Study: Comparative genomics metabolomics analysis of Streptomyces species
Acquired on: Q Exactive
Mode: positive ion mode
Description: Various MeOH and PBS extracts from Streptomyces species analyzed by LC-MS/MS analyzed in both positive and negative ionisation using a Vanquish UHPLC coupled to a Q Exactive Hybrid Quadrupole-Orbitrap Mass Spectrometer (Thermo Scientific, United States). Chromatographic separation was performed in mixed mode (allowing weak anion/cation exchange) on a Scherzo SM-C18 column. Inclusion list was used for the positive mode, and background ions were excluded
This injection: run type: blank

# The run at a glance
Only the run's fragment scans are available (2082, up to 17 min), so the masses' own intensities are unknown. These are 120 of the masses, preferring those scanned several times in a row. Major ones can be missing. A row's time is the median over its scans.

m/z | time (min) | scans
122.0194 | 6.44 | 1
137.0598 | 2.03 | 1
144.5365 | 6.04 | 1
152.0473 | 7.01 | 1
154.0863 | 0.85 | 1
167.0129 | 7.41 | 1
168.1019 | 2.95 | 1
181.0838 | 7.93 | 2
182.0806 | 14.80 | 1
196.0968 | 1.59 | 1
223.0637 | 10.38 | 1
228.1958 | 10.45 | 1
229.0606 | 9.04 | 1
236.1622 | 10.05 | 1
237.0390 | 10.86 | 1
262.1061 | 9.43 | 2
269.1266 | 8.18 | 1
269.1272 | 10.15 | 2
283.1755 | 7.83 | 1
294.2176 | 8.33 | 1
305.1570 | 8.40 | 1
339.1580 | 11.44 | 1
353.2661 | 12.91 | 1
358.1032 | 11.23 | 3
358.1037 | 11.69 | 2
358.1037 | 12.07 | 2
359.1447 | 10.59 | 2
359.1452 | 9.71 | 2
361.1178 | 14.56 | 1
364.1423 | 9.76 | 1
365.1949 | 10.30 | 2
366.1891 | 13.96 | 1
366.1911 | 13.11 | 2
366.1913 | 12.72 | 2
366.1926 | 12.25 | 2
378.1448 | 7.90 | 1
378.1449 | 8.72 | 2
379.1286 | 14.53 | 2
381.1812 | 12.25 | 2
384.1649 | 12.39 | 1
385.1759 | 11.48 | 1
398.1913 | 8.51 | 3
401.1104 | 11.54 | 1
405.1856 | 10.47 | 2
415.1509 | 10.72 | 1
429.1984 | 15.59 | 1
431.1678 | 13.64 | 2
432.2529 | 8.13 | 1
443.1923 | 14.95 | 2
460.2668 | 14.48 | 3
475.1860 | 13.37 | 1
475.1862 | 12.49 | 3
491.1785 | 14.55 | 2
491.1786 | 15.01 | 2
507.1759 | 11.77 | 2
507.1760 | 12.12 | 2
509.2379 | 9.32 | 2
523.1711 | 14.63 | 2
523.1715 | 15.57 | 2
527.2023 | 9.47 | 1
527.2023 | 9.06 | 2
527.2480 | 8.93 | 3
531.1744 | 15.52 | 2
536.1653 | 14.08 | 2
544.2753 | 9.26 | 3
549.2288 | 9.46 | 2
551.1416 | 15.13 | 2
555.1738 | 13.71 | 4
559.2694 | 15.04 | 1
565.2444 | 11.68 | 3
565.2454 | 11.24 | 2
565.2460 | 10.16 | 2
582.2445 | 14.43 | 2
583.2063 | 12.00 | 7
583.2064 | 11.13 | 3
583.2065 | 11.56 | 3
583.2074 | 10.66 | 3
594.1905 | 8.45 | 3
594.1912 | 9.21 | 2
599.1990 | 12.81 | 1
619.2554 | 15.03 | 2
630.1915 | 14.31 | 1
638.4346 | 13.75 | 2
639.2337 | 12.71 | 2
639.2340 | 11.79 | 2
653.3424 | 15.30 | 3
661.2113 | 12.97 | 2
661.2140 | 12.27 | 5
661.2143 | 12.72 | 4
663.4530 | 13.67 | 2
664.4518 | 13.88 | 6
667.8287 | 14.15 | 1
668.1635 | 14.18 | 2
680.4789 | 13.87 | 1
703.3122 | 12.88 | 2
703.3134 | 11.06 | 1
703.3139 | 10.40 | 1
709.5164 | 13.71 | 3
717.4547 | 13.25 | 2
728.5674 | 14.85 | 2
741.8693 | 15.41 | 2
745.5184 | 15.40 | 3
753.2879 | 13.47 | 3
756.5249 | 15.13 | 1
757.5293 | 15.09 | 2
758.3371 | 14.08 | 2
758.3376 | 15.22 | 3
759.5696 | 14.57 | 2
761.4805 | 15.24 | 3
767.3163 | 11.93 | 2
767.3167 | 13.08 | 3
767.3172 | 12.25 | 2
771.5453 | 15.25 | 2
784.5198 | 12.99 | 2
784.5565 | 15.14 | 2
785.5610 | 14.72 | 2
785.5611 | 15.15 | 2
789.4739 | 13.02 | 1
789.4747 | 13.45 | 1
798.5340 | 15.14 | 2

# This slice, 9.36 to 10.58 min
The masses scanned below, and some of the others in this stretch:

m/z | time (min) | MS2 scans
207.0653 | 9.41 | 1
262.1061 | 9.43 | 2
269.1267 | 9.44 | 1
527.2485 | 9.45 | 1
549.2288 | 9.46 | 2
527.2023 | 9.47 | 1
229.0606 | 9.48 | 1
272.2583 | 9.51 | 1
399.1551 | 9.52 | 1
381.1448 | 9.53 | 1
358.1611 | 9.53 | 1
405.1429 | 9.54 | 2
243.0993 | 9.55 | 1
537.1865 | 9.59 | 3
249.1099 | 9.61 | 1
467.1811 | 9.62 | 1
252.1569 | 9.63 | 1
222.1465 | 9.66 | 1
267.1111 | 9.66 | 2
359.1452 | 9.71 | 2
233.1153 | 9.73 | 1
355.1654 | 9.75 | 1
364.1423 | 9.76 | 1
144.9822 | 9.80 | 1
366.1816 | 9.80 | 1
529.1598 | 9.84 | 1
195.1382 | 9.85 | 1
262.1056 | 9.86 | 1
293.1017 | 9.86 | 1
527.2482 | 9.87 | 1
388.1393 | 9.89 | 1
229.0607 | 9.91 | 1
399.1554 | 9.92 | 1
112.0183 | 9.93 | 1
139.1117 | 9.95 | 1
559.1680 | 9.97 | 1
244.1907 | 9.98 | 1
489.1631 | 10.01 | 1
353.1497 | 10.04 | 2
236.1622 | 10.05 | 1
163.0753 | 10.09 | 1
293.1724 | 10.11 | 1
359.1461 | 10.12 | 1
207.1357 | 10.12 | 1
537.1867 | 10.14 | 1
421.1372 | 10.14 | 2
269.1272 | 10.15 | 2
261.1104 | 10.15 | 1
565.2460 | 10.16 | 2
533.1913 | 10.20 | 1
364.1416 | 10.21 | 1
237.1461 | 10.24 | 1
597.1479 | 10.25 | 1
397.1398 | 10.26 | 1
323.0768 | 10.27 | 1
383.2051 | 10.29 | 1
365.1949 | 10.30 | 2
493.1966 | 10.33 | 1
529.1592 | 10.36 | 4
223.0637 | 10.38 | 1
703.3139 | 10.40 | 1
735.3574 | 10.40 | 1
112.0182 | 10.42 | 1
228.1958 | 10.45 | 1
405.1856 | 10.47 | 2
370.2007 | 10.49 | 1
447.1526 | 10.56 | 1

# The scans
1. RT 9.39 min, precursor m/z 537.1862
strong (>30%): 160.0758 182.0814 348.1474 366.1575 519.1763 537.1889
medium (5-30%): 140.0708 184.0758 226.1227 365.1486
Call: Mass differences fit H2O to 519.1763. Ranked ion formulas (unconfirmed): C28H29N2O9+, score 0.78. The first would be C28H28N2O9 as [M+H]+. If C28H29N2O9+: fragments: 519.1763 C28H27N2O8+, 226.1227 C15H16NO+, 184.0758 C12H10NO+, 182.0814 C9H12NO3+, 160.0758 C10H10NO+, 140.0708 C7H10NO2+.

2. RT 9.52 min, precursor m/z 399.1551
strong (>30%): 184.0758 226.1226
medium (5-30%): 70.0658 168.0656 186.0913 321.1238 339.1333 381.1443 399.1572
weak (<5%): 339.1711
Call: Best formula C21H22N2O6 as [M+H]+; not identified further.
Peaks: 70.0658 C4H8N+; 168.0656 C8H10NO3+; 184.0758 C12H10NO+; 186.0913 C12H12NO+; 226.1226 C15H16NO+; 321.1238 C19H17N2O3+ loss of C2H6O3; 381.1443 C21H21N2O5+ loss of H2O; 399.1572 C21H23N2O6+ precursor

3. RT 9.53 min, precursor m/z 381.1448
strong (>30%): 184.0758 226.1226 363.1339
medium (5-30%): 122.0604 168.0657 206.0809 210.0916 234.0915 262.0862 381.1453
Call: Level 4: C21H21N2O5+.
Peaks: 122.0604 C7H8NO+; 168.0657 C8H10NO3+; 184.0758 C12H10NO+; 206.0809 C11H12NO3+; 210.0916 C14H12NO+; 226.1226 C15H16NO+; 234.0915 C16H12NO+; 262.0862 C17H12NO2+; 363.1339 C21H19N2O4+ loss of H2O; 381.1453 C21H21N2O5+ precursor

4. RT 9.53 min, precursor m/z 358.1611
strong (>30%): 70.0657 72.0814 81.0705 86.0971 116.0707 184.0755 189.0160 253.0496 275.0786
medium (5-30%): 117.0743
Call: Small ions: 116.0707 C5H10NO2+, 86.0971 C5H12N+, 81.0705 C6H9+, 72.0814 C4H10N+, 70.0657 C4H8N+. Often a marker: 70.0657 (proline immonium); isomers are possible.

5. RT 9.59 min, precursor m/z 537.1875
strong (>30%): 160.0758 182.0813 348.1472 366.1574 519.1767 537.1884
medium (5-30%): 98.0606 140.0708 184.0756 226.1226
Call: Small ions: 140.0708 C7H10NO2+, 98.0606 C5H8NO+. Ranked ion formulas (unconfirmed): C28H29N2O9+, score 0.32.

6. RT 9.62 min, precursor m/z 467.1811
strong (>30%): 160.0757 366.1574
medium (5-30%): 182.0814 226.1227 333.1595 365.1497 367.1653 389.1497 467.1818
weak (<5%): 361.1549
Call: C25H27N2O7+; most likely C25H26N2O7 as [M+H]+. No structure assigned. Another ion of the same compound would help confirm this.
Peaks: 160.0757 C10H10NO+; 182.0814 C9H12NO3+; 226.1227 C15H16NO+; 333.1595 C21H21N2O2+; 361.1549 C22H21N2O3+; 365.1497 C21H21N2O4+; 366.1574 C21H22N2O4+•; 367.1653 C21H23N2O4+; 389.1497 C23H21N2O4+ loss of C2H6O3; 467.1818 C25H27N2O7+ precursor

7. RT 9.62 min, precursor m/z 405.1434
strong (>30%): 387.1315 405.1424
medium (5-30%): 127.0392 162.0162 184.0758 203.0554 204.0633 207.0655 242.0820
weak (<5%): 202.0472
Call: Small ions: 127.0392 C6H7O3+.

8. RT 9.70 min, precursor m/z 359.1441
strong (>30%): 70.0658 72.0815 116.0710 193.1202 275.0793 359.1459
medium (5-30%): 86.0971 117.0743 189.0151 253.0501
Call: Small ions: 116.0710 C5H10NO2+, 86.0971 C5H12N+, 72.0815 C4H10N+, 70.0658 C4H8N+. Often a marker: 70.0658 (proline immonium); isomers are possible. Ranked ion formulas (unconfirmed): C15H23N2O8+, score 0.09.

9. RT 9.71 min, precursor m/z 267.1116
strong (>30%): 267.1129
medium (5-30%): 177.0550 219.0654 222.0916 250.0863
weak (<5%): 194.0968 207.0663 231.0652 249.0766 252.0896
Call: Mass differences fit NH3 to 250.0863, CH3NO to 222.0916. Ranked ion formulas (unconfirmed): C8H19N4O4S+, score 0.29.

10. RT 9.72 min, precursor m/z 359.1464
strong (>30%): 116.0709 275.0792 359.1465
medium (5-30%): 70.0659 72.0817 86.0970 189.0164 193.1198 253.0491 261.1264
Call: Small ions: 116.0709 C5H10NO2+, 86.0970 C5H12N+, 70.0659 C4H8N+. Often a marker: 70.0659 (proline immonium); isomers are possible.

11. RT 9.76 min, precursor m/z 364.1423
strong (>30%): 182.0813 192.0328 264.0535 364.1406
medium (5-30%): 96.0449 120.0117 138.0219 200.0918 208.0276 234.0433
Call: Small ions: 96.0449 C5H6NO+. Ranked ion formulas (unconfirmed): C15H26NO7S+, score 0.47.

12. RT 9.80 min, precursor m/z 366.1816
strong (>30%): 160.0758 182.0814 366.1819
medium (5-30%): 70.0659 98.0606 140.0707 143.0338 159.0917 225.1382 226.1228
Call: Ranked ion formulas (unconfirmed): C21H24N3O3+, score 0.88. The first would be C21H23N3O3 as [M+H]+. If C21H24N3O3+: peaks explained: 226.1228 C15H16NO+, 182.0814 C9H12NO3+, 160.0758 C10H10NO+, 159.0917 C10H11N2+, 140.0707 C7H10NO2+, 98.0606 C5H8NO+, 70.0659 C4H8N+.

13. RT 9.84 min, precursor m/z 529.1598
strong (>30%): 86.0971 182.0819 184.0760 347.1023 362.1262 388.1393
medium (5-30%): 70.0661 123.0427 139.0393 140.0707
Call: Small ions: 140.0707 C7H10NO2+, 139.0393 C7H7O3+, 86.0971 C5H12N+.

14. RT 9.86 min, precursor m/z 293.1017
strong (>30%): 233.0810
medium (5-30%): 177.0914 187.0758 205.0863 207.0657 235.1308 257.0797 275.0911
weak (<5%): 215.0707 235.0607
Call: Tentatively LL-Z1640-6, COc1cc(O)c2c(=O)oc(CC(O)CC(C)=O)cc2c1 or a related isomer (C15H16O6, [M+H]+).
Structure candidates for C15H16O6 [M+H]+, most likely first: LL-Z1640-6, COc1cc(O)c2c(=O)oc(CC(O)CC(C)=O)cc2c1 (0.17); Lunatinin C/D, CC(=O)CC(O)Cc1cc2cc(O)c(C)c(O)c2c(=O)o1 (0.10); other (0.73)
Peaks: 177.0914 C11H13O2+; 187.0758 C12H11O2+; 205.0863 C12H13O3+ loss of C3H4O3; 207.0657 C11H11O4+ loss of C4H6O2; 215.0707 C13H11O3+ loss of C2H6O3; 233.0810 C13H13O4+ loss of C2H4O2; 235.0607 C12H11O5+ loss of C3H6O

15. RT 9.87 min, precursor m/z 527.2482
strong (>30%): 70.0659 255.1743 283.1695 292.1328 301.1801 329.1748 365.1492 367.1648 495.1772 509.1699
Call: Small ions: 70.0659 C4H8N+. Often a marker: 70.0659 (proline immonium); isomers are possible.

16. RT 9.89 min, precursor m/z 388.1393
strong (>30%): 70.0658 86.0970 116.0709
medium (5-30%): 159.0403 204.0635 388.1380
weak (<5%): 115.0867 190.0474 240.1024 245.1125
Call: Ion formula probably C20H22NO7+.
Peaks: 70.0658 C4H8N+; 86.0970 C5H12N+; 116.0709 C5H10NO2+; 240.1024 C15H14NO2+; 388.1380 C20H22NO7+ precursor

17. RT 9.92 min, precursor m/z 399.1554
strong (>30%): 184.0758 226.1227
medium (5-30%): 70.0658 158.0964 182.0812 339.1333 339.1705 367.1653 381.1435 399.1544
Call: Ranked ion formulas (unconfirmed): C21H23N2O6+, score 0.88. The first would be C21H22N2O6 as [M+H]+. If C21H23N2O6+: assigned ions: 226.1227 C15H16NO+, 184.0758 C12H10NO+, 182.0812 C9H12NO3+, 158.0964 C11H12N+, 70.0658 C4H8N+.

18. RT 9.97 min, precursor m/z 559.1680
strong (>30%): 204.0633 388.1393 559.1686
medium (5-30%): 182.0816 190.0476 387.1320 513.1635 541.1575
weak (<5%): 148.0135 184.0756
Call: Mass differences fit CH2O2 to 513.1635. Ranked ion formulas (unconfirmed): C28H28N2NaO9+, score 0.51; C25H27N4O11+, score 0.15. The first would be C28H28N2O9 as [M+Na]+. If C28H28N2NaO9+: peaks explained: 513.1635 C27H26N2NaO7+, 387.1320 C21H20N2NaO4+, 204.0633 C9H11NNaO3+, 190.0476 C8H9NNaO3+, 184.0756 C12H10NO+, 182.0816 C9H12NO3+.

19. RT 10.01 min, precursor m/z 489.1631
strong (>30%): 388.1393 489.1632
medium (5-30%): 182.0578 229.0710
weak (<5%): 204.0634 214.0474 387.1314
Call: C25H26N2NaO7+; most likely C25H26N2O7 as [M+Na]+. No structure assigned.
Peaks: 182.0578 C10H9NNaO+; 204.0634 C9H11NNaO3+; 214.0474 C10H9NNaO3+; 229.0710 C10H13O6+; 387.1314 C21H20N2NaO4+; 489.1632 C25H26N2NaO7+ precursor

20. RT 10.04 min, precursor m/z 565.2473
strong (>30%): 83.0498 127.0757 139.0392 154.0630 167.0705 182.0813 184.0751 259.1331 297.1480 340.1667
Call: Small ions: 139.0392 C7H7O3+, 127.0757 C7H11O2+, 83.0498 C5H7O+.

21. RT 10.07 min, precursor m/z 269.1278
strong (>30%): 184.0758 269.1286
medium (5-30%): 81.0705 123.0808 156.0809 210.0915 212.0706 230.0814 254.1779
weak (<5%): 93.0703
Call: Ranked ion formulas (unconfirmed): C16H17N2O2+, score 0.67. The first would be C16H16N2O2 as [M+H]+. If C16H17N2O2+: assigned product ions: 212.0706 C13H10NO2+, 210.0915 C14H12NO+, 184.0758 C12H10NO+, 156.0809 C11H10N+, 123.0808 C8H11O+, 93.0703 C7H9+, 81.0705 C6H9+.

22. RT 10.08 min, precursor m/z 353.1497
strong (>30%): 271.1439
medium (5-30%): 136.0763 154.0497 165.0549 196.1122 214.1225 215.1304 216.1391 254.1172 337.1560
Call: C20H21N2O4+; most likely C20H20N2O4 as [M+H]+. No structure assigned.
Peaks: 136.0763 C8H10NO+; 154.0497 C7H8NO3+; 165.0549 C9H9O3+; 196.1122 C14H14N+; 214.1225 C14H16NO+; 215.1304 C14H17NO+•; 216.1391 C14H18NO+; 271.1439 C16H19N2O2+ loss of C4H2O2

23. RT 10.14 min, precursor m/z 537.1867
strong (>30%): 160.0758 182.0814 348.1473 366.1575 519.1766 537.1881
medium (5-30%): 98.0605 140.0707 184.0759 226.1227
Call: Mass differences fit H2O to 519.1766. Ranked ion formulas (unconfirmed): C28H29N2O9+, score 0.86. The first would be C28H28N2O9 as [M+H]+. If C28H29N2O9+: fragment formulas: 519.1766 C28H27N2O8+, 226.1227 C15H16NO+, 184.0759 C12H10NO+, 182.0814 C9H12NO3+, 160.0758 C10H10NO+, 140.0707 C7H10NO2+, 98.0605 C5H8NO+.

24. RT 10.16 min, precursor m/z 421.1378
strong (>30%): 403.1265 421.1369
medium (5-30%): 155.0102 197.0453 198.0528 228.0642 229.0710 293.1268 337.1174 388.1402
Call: Ion formula probably C21H22N2NaO6+.
Peaks: 197.0453 C9H9O5+; 198.0528 C10H9NNaO2+; 228.0642 C11H11NNaO3+; 229.0710 C10H13O6+; 293.1268 C16H18N2NaO2+; 337.1174 C17H18N2NaO4+ loss of C4H4O2; 403.1265 C21H20N2NaO5+ loss of H2O; 421.1369 C21H22N2NaO6+ precursor

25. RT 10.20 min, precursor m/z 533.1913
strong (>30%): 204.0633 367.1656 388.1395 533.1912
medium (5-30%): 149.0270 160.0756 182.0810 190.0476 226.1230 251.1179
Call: Ion formula probably C29H29N2O8+.
Peaks: 160.0756 C10H10NO+; 182.0810 C9H12NO3+; 226.1230 C15H16NO+; 251.1179 C16H15N2O+; 367.1656 C21H23N2O4+; 388.1395 C20H22NO7+; 533.1912 C29H29N2O8+ precursor

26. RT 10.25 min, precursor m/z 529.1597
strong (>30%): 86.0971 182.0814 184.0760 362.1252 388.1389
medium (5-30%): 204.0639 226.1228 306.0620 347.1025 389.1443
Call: Small ions: 86.0971 C5H12N+.

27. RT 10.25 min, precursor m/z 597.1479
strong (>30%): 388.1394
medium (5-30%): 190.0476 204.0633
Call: Ion formula probably C26H29O16+. Another ion of the same compound would help confirm this.

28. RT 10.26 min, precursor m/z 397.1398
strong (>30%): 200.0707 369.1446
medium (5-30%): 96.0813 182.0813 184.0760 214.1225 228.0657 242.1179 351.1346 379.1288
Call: Composition C21H21N2O6+; not identified further.
Peaks: 96.0813 C6H10N+; 182.0813 C9H12NO3+; 184.0760 C12H10NO+; 200.0707 C12H10NO2+; 214.1225 C14H16NO+; 228.0657 C13H10NO3+; 242.1179 C15H16NO2+; 351.1346 C20H19N2O4+ loss of CH2O2; 369.1446 C20H21N2O5+ loss of CO; 379.1288 C21H19N2O5+ loss of H2O

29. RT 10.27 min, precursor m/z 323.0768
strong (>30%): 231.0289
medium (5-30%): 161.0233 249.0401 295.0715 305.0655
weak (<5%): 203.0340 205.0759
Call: Ion formula probably C15H15O8+.
Peaks: 161.0233 C9H5O3+; 203.0340 C11H7O4+; 231.0289 C12H7O5+ loss of C3H8O3; 249.0401 C12H9O6+ loss of C3H6O2; 305.0655 C15H13O7+ loss of H2O

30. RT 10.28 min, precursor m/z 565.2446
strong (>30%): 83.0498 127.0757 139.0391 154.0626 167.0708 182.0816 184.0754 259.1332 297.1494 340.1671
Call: Small ions: 139.0391 C7H7O3+, 127.0757 C7H11O2+, 83.0498 C5H7O+. Ranked ion formulas (unconfirmed): C33H33N4O5+, score 0.11.

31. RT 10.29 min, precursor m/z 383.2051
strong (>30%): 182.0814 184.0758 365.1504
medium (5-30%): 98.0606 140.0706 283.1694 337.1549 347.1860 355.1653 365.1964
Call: Mass differences fit H2O to 365.1964. Small ions: 98.0606 C5H8NO+.

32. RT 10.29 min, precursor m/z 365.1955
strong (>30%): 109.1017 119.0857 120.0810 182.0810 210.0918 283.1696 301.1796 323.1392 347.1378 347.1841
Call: Mass differences fit CH2O2 + H2O to 301.1796. Small ions: 120.0810 C8H10N+, 119.0857 C9H11+, 109.1017 C8H13+. Often a marker: 120.0810 (phenylalanine immonium); isomers are possible.

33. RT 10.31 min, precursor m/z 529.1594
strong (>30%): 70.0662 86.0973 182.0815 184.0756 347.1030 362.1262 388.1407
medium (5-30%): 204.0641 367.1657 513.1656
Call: Mass differences fit C2H8NO4P to 388.1407.

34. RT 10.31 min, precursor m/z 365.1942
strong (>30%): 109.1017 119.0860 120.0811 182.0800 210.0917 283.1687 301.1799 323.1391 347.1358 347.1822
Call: Mass differences fit CH2O2 + H2O to 301.1799. Small ions: 120.0811 C8H10N+, 119.0860 C9H11+, 109.1017 C8H13+. Often a marker: 120.0811 (phenylalanine immonium); isomers are possible.

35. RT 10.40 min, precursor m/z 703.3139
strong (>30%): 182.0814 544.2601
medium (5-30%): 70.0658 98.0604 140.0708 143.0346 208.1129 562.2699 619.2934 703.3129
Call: Ranked ion formulas (unconfirmed): C38H44FN4O8+, score 0.84. The first would be C38H43FN4O8 as [M+H]+. If C38H44FN4O8+: assigned ions: 182.0814 C9H12NO3+, 140.0708 C7H10NO2+, 98.0604 C5H8NO+, 70.0658 C4H8N+.

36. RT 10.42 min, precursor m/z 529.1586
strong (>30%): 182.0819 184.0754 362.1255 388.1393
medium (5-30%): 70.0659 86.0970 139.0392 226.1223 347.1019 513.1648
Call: Mass differences fit C2H8NO4P to 388.1393. Small ions: 139.0392 C7H7O3+, 86.0970 C5H12N+, 70.0659 C4H8N+. Often a marker: 70.0659 (proline immonium); isomers are possible.

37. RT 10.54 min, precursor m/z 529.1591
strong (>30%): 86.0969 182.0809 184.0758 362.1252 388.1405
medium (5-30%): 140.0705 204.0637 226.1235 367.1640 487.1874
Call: Mass differences fit C2H8NO4P to 388.1405. Small ions: 86.0969 C5H12N+.

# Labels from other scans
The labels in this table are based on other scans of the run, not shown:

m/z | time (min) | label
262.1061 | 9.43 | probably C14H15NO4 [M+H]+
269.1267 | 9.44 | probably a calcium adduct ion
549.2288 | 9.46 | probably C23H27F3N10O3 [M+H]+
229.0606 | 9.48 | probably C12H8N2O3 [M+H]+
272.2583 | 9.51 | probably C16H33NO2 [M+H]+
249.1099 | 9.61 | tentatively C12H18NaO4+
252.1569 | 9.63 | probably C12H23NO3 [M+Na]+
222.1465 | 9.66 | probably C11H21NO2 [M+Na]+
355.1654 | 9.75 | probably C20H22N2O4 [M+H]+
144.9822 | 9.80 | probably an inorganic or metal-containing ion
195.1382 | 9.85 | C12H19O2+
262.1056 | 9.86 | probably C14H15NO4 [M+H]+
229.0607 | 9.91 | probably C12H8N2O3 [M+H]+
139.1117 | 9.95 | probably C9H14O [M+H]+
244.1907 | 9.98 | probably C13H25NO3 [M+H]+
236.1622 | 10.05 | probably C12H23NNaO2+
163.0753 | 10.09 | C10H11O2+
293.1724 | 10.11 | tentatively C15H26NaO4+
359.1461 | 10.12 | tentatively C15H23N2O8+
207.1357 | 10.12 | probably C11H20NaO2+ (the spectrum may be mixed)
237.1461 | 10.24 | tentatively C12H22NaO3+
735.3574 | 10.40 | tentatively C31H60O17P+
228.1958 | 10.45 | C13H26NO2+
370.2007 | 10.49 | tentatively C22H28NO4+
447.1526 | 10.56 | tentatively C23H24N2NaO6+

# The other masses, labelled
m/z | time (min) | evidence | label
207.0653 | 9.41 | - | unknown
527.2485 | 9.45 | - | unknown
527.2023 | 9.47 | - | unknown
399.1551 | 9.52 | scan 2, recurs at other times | probably C21H22N2O6 [M+H]+ (perhaps background, or a peak's tail)
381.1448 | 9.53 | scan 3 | C21H21N2O5+
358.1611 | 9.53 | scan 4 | unknown
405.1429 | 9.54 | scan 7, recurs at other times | unknown (perhaps background, or a peak's tail)
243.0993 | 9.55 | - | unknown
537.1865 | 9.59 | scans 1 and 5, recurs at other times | unknown (perhaps background, or a peak's tail)
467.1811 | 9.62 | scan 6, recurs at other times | probably C25H26N2O7 [M+H]+ (perhaps background, or a peak's tail)
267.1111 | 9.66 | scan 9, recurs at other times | unknown (perhaps background, or a peak's tail)
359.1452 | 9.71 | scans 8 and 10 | unknown
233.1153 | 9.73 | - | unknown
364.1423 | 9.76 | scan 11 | unknown
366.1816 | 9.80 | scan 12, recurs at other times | unknown (perhaps background, or a peak's tail)
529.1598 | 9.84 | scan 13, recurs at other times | unknown (perhaps background, or a peak's tail)
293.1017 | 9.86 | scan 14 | tentatively LL-Z1640-6 or an isomer, C15H16O6 [M+H]+
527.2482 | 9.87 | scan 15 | unknown
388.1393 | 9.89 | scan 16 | tentatively C20H22NO7+
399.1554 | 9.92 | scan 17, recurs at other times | unknown (perhaps background, or a peak's tail)
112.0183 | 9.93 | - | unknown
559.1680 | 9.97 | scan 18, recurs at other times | unknown (perhaps background, or a peak's tail)
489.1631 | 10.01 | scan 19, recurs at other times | probably C25H26N2O7 [M+Na]+ (perhaps background, or a peak's tail)
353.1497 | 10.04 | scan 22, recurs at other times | probably C20H20N2O4 [M+H]+ (perhaps background, or a peak's tail)
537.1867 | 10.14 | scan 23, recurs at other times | unknown (perhaps background, or a peak's tail)
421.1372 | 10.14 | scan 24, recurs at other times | tentatively C21H22N2NaO6+ (perhaps background, or a peak's tail)
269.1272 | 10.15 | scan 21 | unknown
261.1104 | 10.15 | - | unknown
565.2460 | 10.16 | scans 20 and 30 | unknown
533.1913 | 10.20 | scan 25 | tentatively C29H29N2O8+
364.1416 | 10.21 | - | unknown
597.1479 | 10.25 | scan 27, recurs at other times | tentatively C26H29O16+ (perhaps background, or a peak's tail)
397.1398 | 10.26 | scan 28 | C21H21N2O6+
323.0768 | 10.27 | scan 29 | tentatively C15H15O8+
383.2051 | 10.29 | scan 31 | unknown
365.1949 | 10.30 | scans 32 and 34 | unknown
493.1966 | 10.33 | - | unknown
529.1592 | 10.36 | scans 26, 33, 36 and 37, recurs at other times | unknown (perhaps background, or a peak's tail)
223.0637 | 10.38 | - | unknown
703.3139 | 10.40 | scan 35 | unknown
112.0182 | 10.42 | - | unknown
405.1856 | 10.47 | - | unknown